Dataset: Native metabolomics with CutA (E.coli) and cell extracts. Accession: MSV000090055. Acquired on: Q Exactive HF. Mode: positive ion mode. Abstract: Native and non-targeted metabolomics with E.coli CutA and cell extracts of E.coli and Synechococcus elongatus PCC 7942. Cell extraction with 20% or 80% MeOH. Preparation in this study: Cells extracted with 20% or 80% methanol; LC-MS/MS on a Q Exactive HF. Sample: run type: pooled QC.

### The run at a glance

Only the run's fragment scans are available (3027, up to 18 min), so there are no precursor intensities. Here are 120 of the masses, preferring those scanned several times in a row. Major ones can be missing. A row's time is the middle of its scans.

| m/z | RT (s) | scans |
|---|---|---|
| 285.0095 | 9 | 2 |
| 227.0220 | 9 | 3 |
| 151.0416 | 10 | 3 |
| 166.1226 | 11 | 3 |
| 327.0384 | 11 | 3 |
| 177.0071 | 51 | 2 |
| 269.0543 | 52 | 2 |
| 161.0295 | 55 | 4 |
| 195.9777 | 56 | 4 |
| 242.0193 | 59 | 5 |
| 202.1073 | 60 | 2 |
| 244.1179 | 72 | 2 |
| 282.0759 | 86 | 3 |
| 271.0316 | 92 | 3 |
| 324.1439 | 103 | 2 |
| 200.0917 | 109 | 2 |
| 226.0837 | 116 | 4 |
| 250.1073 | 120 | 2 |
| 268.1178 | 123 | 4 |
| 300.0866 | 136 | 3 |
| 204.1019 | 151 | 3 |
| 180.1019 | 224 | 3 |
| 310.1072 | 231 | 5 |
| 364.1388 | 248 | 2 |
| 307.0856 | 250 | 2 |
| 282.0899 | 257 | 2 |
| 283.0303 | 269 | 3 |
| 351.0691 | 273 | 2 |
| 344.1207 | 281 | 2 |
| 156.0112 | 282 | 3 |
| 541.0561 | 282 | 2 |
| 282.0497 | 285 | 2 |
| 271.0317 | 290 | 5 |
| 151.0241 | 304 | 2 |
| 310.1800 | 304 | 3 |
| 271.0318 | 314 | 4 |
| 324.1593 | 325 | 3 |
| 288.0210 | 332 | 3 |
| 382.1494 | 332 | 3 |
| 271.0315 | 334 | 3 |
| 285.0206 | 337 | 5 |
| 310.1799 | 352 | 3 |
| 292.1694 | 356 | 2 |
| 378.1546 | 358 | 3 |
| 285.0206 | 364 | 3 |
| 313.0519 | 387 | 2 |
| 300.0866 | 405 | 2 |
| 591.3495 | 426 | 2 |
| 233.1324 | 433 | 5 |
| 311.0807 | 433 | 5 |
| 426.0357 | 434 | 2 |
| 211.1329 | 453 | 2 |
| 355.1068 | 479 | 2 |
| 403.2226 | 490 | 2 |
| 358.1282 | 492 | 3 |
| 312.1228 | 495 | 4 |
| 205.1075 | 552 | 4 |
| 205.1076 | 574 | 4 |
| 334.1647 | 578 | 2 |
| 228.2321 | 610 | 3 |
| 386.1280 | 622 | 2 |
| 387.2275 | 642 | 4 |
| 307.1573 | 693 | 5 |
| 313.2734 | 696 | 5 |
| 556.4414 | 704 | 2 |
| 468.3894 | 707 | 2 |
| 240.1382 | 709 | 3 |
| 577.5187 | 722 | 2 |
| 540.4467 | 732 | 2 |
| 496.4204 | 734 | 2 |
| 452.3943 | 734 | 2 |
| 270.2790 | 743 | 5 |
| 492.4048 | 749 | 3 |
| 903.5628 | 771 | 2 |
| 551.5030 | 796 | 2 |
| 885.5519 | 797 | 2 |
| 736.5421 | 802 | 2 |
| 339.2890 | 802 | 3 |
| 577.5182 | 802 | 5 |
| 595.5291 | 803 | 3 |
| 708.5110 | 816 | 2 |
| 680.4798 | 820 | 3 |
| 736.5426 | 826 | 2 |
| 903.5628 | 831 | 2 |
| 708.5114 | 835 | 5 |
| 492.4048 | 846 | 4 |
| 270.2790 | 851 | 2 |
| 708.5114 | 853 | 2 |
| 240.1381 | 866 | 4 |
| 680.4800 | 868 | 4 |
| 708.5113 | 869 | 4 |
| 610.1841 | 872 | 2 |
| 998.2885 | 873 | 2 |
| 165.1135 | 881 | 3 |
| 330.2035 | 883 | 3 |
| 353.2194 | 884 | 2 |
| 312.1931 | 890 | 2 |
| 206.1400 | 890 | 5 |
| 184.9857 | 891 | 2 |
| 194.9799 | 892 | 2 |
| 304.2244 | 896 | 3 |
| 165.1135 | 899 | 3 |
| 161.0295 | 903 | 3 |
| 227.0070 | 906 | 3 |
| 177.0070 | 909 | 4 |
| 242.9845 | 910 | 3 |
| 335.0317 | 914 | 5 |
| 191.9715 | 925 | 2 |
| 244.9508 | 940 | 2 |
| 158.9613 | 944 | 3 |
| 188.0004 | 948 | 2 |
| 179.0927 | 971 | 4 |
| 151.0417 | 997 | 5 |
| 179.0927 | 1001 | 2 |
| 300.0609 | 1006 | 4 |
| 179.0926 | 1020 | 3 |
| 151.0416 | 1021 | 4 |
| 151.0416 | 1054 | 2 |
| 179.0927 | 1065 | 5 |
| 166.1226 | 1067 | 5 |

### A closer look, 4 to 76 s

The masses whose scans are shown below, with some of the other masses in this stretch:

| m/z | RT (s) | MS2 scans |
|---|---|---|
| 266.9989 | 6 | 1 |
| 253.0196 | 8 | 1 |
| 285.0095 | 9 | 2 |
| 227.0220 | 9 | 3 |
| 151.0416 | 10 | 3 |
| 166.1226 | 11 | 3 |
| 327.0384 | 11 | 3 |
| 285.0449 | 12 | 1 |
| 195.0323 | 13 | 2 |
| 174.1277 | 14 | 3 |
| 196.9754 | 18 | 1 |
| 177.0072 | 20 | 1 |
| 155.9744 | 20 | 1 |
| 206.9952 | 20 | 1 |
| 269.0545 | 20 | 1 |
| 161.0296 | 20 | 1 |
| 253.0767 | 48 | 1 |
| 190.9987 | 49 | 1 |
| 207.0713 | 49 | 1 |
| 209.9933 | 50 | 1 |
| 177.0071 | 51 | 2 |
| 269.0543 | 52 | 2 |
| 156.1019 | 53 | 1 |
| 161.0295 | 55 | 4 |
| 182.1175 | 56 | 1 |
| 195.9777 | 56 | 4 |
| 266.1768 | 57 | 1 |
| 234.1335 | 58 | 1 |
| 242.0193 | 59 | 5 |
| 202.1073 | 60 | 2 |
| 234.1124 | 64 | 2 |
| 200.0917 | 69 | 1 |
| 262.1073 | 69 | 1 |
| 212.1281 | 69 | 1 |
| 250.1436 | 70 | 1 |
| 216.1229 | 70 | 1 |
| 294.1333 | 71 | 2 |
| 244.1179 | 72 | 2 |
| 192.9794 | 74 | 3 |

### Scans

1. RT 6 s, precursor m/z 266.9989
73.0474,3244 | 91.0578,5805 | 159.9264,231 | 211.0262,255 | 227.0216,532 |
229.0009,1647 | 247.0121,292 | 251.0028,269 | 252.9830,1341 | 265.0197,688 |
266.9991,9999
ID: Reads as metal adduct ion.

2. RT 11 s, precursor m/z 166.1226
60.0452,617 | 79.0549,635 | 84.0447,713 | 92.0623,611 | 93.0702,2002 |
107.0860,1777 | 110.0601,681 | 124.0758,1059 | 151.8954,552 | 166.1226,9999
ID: Composition C10H16NO+; not identified further.
Annotated peaks:
60.0452 C2H6NO+
79.0549 C6H7+ loss of C4H9NO
84.0447 C4H6NO+ loss of C6H10
92.0623 C7H8+•
93.0702 C7H9+ loss of C3H7NO
107.0860 C8H11+ loss of C2H5NO
110.0601 C6H8NO+ loss of C4H8
124.0758 C7H10NO+ loss of C3H6
166.1226 precursor

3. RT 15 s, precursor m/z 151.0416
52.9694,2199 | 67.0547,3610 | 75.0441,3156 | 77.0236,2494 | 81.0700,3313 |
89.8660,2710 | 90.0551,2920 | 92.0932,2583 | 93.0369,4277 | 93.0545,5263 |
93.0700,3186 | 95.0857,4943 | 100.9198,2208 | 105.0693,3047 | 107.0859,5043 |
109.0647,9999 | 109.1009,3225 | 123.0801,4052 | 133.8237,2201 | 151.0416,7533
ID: Fragments with one fitting formula: 93.0545 C3H9O3+, 90.0551 C3H8NO2+, 77.0236 C2H5O3+, 75.0441 C3H7O2+.

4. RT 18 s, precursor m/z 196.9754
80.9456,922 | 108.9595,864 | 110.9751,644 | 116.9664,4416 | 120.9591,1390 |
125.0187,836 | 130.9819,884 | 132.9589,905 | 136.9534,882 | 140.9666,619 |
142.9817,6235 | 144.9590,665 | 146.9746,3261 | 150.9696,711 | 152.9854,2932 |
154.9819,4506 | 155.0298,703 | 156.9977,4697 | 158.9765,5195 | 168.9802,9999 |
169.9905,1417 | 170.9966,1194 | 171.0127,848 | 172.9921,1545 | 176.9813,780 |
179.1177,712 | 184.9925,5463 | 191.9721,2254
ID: Reads as inorganic or metal-containing ion.

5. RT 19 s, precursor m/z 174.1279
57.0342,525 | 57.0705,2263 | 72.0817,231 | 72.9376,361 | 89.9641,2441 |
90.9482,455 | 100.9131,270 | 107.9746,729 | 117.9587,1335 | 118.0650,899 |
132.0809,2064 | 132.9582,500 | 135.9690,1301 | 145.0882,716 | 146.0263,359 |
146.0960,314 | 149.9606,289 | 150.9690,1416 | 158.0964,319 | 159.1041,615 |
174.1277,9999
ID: Composition C12H16N+; not identified further.

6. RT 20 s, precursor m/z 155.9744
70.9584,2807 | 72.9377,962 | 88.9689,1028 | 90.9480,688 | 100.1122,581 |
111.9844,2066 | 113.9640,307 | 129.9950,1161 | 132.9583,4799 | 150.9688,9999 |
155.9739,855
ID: Reads as inorganic or metal-containing ion.

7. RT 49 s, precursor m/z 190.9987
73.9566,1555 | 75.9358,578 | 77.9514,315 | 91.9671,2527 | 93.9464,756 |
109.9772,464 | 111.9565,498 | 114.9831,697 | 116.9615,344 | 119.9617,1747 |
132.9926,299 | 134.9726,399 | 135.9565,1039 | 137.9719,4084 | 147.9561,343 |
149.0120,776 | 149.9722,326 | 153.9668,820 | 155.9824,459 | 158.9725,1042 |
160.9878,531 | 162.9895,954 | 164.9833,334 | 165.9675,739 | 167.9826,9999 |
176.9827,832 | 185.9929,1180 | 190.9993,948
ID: Reads as inorganic or metal-containing ion.

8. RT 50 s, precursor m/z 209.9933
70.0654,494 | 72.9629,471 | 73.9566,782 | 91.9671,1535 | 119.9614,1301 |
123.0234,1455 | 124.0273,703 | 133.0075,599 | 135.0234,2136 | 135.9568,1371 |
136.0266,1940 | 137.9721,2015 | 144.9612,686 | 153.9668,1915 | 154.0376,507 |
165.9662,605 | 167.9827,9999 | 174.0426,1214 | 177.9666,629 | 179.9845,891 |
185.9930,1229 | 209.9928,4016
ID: Reads as inorganic or metal-containing ion.

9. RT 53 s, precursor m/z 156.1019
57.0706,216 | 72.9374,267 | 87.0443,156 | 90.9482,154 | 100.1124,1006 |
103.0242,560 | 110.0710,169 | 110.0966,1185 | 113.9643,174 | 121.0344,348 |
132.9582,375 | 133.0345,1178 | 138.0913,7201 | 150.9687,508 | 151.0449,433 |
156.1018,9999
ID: Ion C8H14NO2+, likely [M+H]+ of C8H13NO2; structure open.
Ranked candidates for C8H13NO2 [M+H]+:
Retronecine, OCC1=CCN2CCC(O)C12 18%
Scopoline, CN1C2CC3CC1C(O3)C2O 3%
not listed 79%
Annotated peaks:
100.1124 C6H14N+ loss of C2O2
110.0966 C7H12N+ loss of CH2O2
138.0913 C8H12NO+ loss of H2O
156.1018 precursor

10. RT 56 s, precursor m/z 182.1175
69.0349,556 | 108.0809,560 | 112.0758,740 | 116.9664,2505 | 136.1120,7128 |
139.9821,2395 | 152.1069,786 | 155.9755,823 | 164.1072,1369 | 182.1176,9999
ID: Composition C10H16NO2+; not identified further.
Ranked candidates for C10H15NO2 [M+H]+:
1-butylpyrraline, CCCCn1c(C=O)ccc1CO 14%
not listed 86%
Annotated peaks:
108.0809 C7H10N+ loss of C3H6O2
112.0758 C6H10NO+ loss of C4H6O
136.1120 C9H14N+ loss of CH2O2
152.1069 C9H14NO+ loss of CH2O
164.1072 C10H14NO+ loss of H2O
182.1176 precursor

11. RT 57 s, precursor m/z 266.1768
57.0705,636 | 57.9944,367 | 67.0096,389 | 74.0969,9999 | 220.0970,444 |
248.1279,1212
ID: Fragments with one fitting formula: 74.0969 C4H12N+, 57.0705 C4H9+.

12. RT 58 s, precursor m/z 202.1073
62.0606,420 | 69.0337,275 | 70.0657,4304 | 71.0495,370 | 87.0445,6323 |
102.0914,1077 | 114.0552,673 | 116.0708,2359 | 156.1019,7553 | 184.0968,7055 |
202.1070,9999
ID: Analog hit: 3-hydroxybutyroyl 2-aminopentanoic acid | CCCC(NC(=O)CC(C)O)C(=O)O | [M+H]+ | delta -2.0157 | -H2. So [M+H]+ of C9H15NO4. Likely change: two fewer hydrogens (one more ring or double bond). The formula is firmer than the structure.
Annotated peaks:
69.0337 C4H5O+
70.0657 C4H8N+
87.0445 C4H7O2+
114.0552 C5H8NO2+ loss of C4H8O2
116.0708 C5H10NO2+ loss of C4H6O2
156.1019 C8H14NO2+ loss of CH2O2
184.0968 C9H14NO3+ loss of H2O
202.1070 precursor

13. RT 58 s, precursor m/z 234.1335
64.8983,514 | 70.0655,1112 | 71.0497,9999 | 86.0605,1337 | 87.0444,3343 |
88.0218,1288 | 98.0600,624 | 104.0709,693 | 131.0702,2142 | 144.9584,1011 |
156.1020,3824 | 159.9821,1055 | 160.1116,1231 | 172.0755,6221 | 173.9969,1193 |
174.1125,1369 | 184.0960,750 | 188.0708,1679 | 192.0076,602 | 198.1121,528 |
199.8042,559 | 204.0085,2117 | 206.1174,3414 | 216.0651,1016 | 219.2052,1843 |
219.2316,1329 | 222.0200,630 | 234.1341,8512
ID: Ion C10H20NO5+, likely [M+H]+ of C10H19NO5; structure open.

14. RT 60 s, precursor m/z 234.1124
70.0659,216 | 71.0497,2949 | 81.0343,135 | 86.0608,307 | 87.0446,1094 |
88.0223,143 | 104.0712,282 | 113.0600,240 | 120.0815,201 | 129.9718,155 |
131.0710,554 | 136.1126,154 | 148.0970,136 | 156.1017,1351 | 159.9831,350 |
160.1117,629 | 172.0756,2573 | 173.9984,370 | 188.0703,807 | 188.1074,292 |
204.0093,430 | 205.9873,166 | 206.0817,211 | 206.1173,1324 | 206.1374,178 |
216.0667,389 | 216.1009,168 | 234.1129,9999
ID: Composition C13H16NO3+; not identified further.
Annotated peaks:
70.0659 C4H8N+
71.0497 C4H7O+
81.0343 C5H5O+
86.0608 C4H8NO+
87.0446 C4H7O2+
104.0712 C4H10NO2+
113.0600 C6H9O2+
120.0815 C8H10N+
131.0710 C6H11O3+
136.1126 C9H14N+ loss of C4H2O3
160.1117 C11H14N+ loss of C2H2O3
172.0756 C11H10NO+ loss of C2H6O2
188.0703 C11H10NO2+ loss of C2H6O
188.1074 C12H14NO+ loss of CH2O2
206.0817 C11H12NO3+ loss of C2H4
206.1173 C12H16NO2+ loss of CO
234.1129 precursor

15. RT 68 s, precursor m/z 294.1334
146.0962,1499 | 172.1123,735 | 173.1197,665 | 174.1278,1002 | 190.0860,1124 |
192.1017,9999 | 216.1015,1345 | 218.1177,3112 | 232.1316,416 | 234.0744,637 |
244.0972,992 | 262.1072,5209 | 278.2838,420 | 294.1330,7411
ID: Composition C15H20NO5+; not identified further. A better scan would help confirm this.
Ranked candidates for C15H19NO5 [M+H]+:
CCOC(=O)C(O)c1ccc2c(c1)N(C)C(=O)C(C)(C)O2 5%
CCOC(=O)C1=C(C)N=C2CC(C)CC(=O)C2C1C(=O)O (in silico) 5%
not listed 90%
Annotated peaks:
146.0962 C10H12N+
172.1123 C12H14N+
174.1278 C12H16N+
190.0860 C11H12NO2+
192.1017 C11H14NO2+
216.1015 C13H14NO2+ loss of C2H6O3
218.1177 C13H16NO2+ loss of C2H4O3
244.0972 C14H14NO3+
262.1072 C14H16NO4+ loss of CH4O
294.1330 precursor

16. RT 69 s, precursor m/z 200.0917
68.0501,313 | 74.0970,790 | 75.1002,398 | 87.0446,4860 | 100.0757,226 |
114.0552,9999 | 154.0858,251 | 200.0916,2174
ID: Composition C9H14NO4+; not identified further.
Annotated peaks:
87.0446 C4H7O2+
114.0552 C5H8NO2+ loss of C4H6O2
200.0916 precursor

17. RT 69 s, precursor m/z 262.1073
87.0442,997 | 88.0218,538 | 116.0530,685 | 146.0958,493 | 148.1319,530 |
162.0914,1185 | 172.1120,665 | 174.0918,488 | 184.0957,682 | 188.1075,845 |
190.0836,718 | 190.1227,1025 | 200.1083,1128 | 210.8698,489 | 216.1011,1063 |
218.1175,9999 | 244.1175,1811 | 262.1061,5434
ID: Losses from the precursor: CO2 to 218.1175, CH2O2 to 216.1011. Candidate ion formulas, none certain: C14H16NO4+, score 0.90. The first would be C14H15NO4 as [M+H]+. If C14H16NO4+: assigned ions: 218.1175 C13H16NO2+, 200.1083 C13H14NO+, 190.1227 C12H16NO+, 188.1075 C12H14NO+, 174.0918 C11H12NO+, 172.1120 C12H14N+, 162.0914 C10H12NO+, 146.0958 C10H12N+, 87.0442 C4H7O2+.

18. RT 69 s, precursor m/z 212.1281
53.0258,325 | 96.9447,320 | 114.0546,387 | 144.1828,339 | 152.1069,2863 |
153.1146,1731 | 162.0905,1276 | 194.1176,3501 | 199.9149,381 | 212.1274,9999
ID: Ion C11H18NO3+, likely [M+H]+ of C11H17NO3; structure open.
Ranked candidates for C11H17NO3 [M+H]+:
Methoxamine, COc1ccc(OC)c(C(O)C(C)N)c1 38%
not listed 62%
Annotated peaks:
114.0546 C5H8NO2+ loss of C6H10O
152.1069 C9H14NO+ loss of C2H4O2
194.1176 C11H16NO2+ loss of H2O
212.1274 precursor

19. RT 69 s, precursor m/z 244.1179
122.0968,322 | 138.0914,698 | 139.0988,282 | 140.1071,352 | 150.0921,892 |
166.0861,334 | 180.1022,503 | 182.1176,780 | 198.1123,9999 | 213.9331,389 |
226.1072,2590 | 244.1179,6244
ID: Composition C11H18NO5+; not identified further. Class: Carboxylic acids and derivatives.
Annotated peaks:
138.0914 C8H12NO+
150.0921 C9H12NO+ loss of C2H6O4
180.1022 C10H14NO2+ loss of CH2O2 + H2O
182.1176 C10H16NO2+ loss of CH2O3
198.1123 C10H16NO3+ loss of CH2O2
226.1072 C11H16NO4+ loss of H2O
244.1179 precursor

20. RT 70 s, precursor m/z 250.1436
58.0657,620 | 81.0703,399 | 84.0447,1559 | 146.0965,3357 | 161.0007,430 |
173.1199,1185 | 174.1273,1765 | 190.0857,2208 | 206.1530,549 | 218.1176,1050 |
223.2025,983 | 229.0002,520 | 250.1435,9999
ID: Composition C14H20NO3+; not identified further.
Annotated peaks:
58.0657 C3H8N+
81.0703 C6H9+
84.0447 C4H6NO+
146.0965 C10H12N+
173.1199 C12H15N+•
174.1273 C12H16N+ loss of C2H4O3
190.0857 C11H12NO2+ loss of C3H8O
218.1176 C13H16NO2+ loss of CH4O
250.1435 precursor

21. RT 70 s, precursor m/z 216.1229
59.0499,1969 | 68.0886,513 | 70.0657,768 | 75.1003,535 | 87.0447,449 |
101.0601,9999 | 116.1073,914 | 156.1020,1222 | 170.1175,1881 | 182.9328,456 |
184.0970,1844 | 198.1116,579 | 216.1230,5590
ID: Tentatively 1-(4-methoxy-4-oxobutyl)pyrrolidine-2-carboxylic acid, COC(=O)CCCN1CCCC1C(=O)O (C10H17NO4, [M+H]+). Class: Carboxylic acids and derivatives.
Ranked candidates for C10H17NO4 [M+H]+:
1-(4-methoxy-4-oxobutyl)pyrrolidine-2-carboxylic acid, COC(=O)CCCN1CCCC1C(=O)O 59%
not listed 41%
Annotated peaks:
59.0499 C3H7O+
70.0657 C4H8N+
87.0447 C4H7O2+
101.0601 C5H9O2+
116.1073 C6H14NO+
156.1020 C8H14NO2+ loss of C2H4O2
170.1175 C9H16NO2+ loss of CH2O2
184.0970 C9H14NO3+ loss of CH4O
216.1230 precursor

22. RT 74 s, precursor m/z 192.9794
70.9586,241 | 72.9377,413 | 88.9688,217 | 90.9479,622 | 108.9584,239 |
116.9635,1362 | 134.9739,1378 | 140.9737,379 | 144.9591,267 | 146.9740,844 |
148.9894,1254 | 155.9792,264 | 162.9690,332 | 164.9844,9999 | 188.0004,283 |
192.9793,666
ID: Reads as inorganic or metal-containing ion.

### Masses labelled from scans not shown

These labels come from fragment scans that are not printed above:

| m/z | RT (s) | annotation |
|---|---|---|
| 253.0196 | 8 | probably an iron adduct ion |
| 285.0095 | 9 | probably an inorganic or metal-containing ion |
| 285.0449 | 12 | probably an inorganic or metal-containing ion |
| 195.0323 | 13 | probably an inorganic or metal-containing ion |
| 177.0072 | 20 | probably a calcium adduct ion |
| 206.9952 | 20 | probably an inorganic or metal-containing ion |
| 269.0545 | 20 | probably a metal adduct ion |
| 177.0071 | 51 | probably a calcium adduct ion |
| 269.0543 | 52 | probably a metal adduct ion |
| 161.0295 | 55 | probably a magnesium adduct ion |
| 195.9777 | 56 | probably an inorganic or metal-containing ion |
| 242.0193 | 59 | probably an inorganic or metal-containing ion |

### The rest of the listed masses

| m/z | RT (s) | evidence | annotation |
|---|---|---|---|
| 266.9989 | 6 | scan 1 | probably a metal adduct ion |
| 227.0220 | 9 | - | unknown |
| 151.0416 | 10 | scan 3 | unknown |
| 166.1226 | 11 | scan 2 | C10H16NO+ |
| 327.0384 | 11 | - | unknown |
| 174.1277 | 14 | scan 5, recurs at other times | probably C12H16N+ (perhaps background, or a peak's tail) |
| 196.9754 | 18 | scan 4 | probably an inorganic or metal-containing ion |
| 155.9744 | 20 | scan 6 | probably an inorganic or metal-containing ion |
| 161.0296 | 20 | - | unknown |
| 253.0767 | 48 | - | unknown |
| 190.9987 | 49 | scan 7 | probably an inorganic or metal-containing ion |
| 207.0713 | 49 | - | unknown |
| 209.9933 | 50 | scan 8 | probably an inorganic or metal-containing ion |
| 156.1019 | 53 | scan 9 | probably C8H13NO2 [M+H]+ |
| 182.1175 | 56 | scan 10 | C10H16NO2+ |
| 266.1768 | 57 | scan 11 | unknown |
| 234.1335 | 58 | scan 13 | probably C10H19NO5 [M+H]+ |
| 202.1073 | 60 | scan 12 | probably C9H15NO4 [M+H]+ |
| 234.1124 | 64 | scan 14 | C13H16NO3+ |
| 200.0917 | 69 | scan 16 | C9H14NO4+ |
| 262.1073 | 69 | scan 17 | unknown |
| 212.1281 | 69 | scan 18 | probably C11H17NO3 [M+H]+ |
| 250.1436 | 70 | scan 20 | C14H20NO3+ |
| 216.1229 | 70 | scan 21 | tentatively 1-(4-methoxy-4-oxobutyl)pyrrolidine-2-carboxylic acid, C10H17NO4 [M+H]+ |
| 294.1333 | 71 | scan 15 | probably C15H20NO5+ |
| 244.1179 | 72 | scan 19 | C11H18NO5+ |
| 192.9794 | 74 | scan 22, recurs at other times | probably an inorganic or metal-containing ion (perhaps background, or a peak's tail) |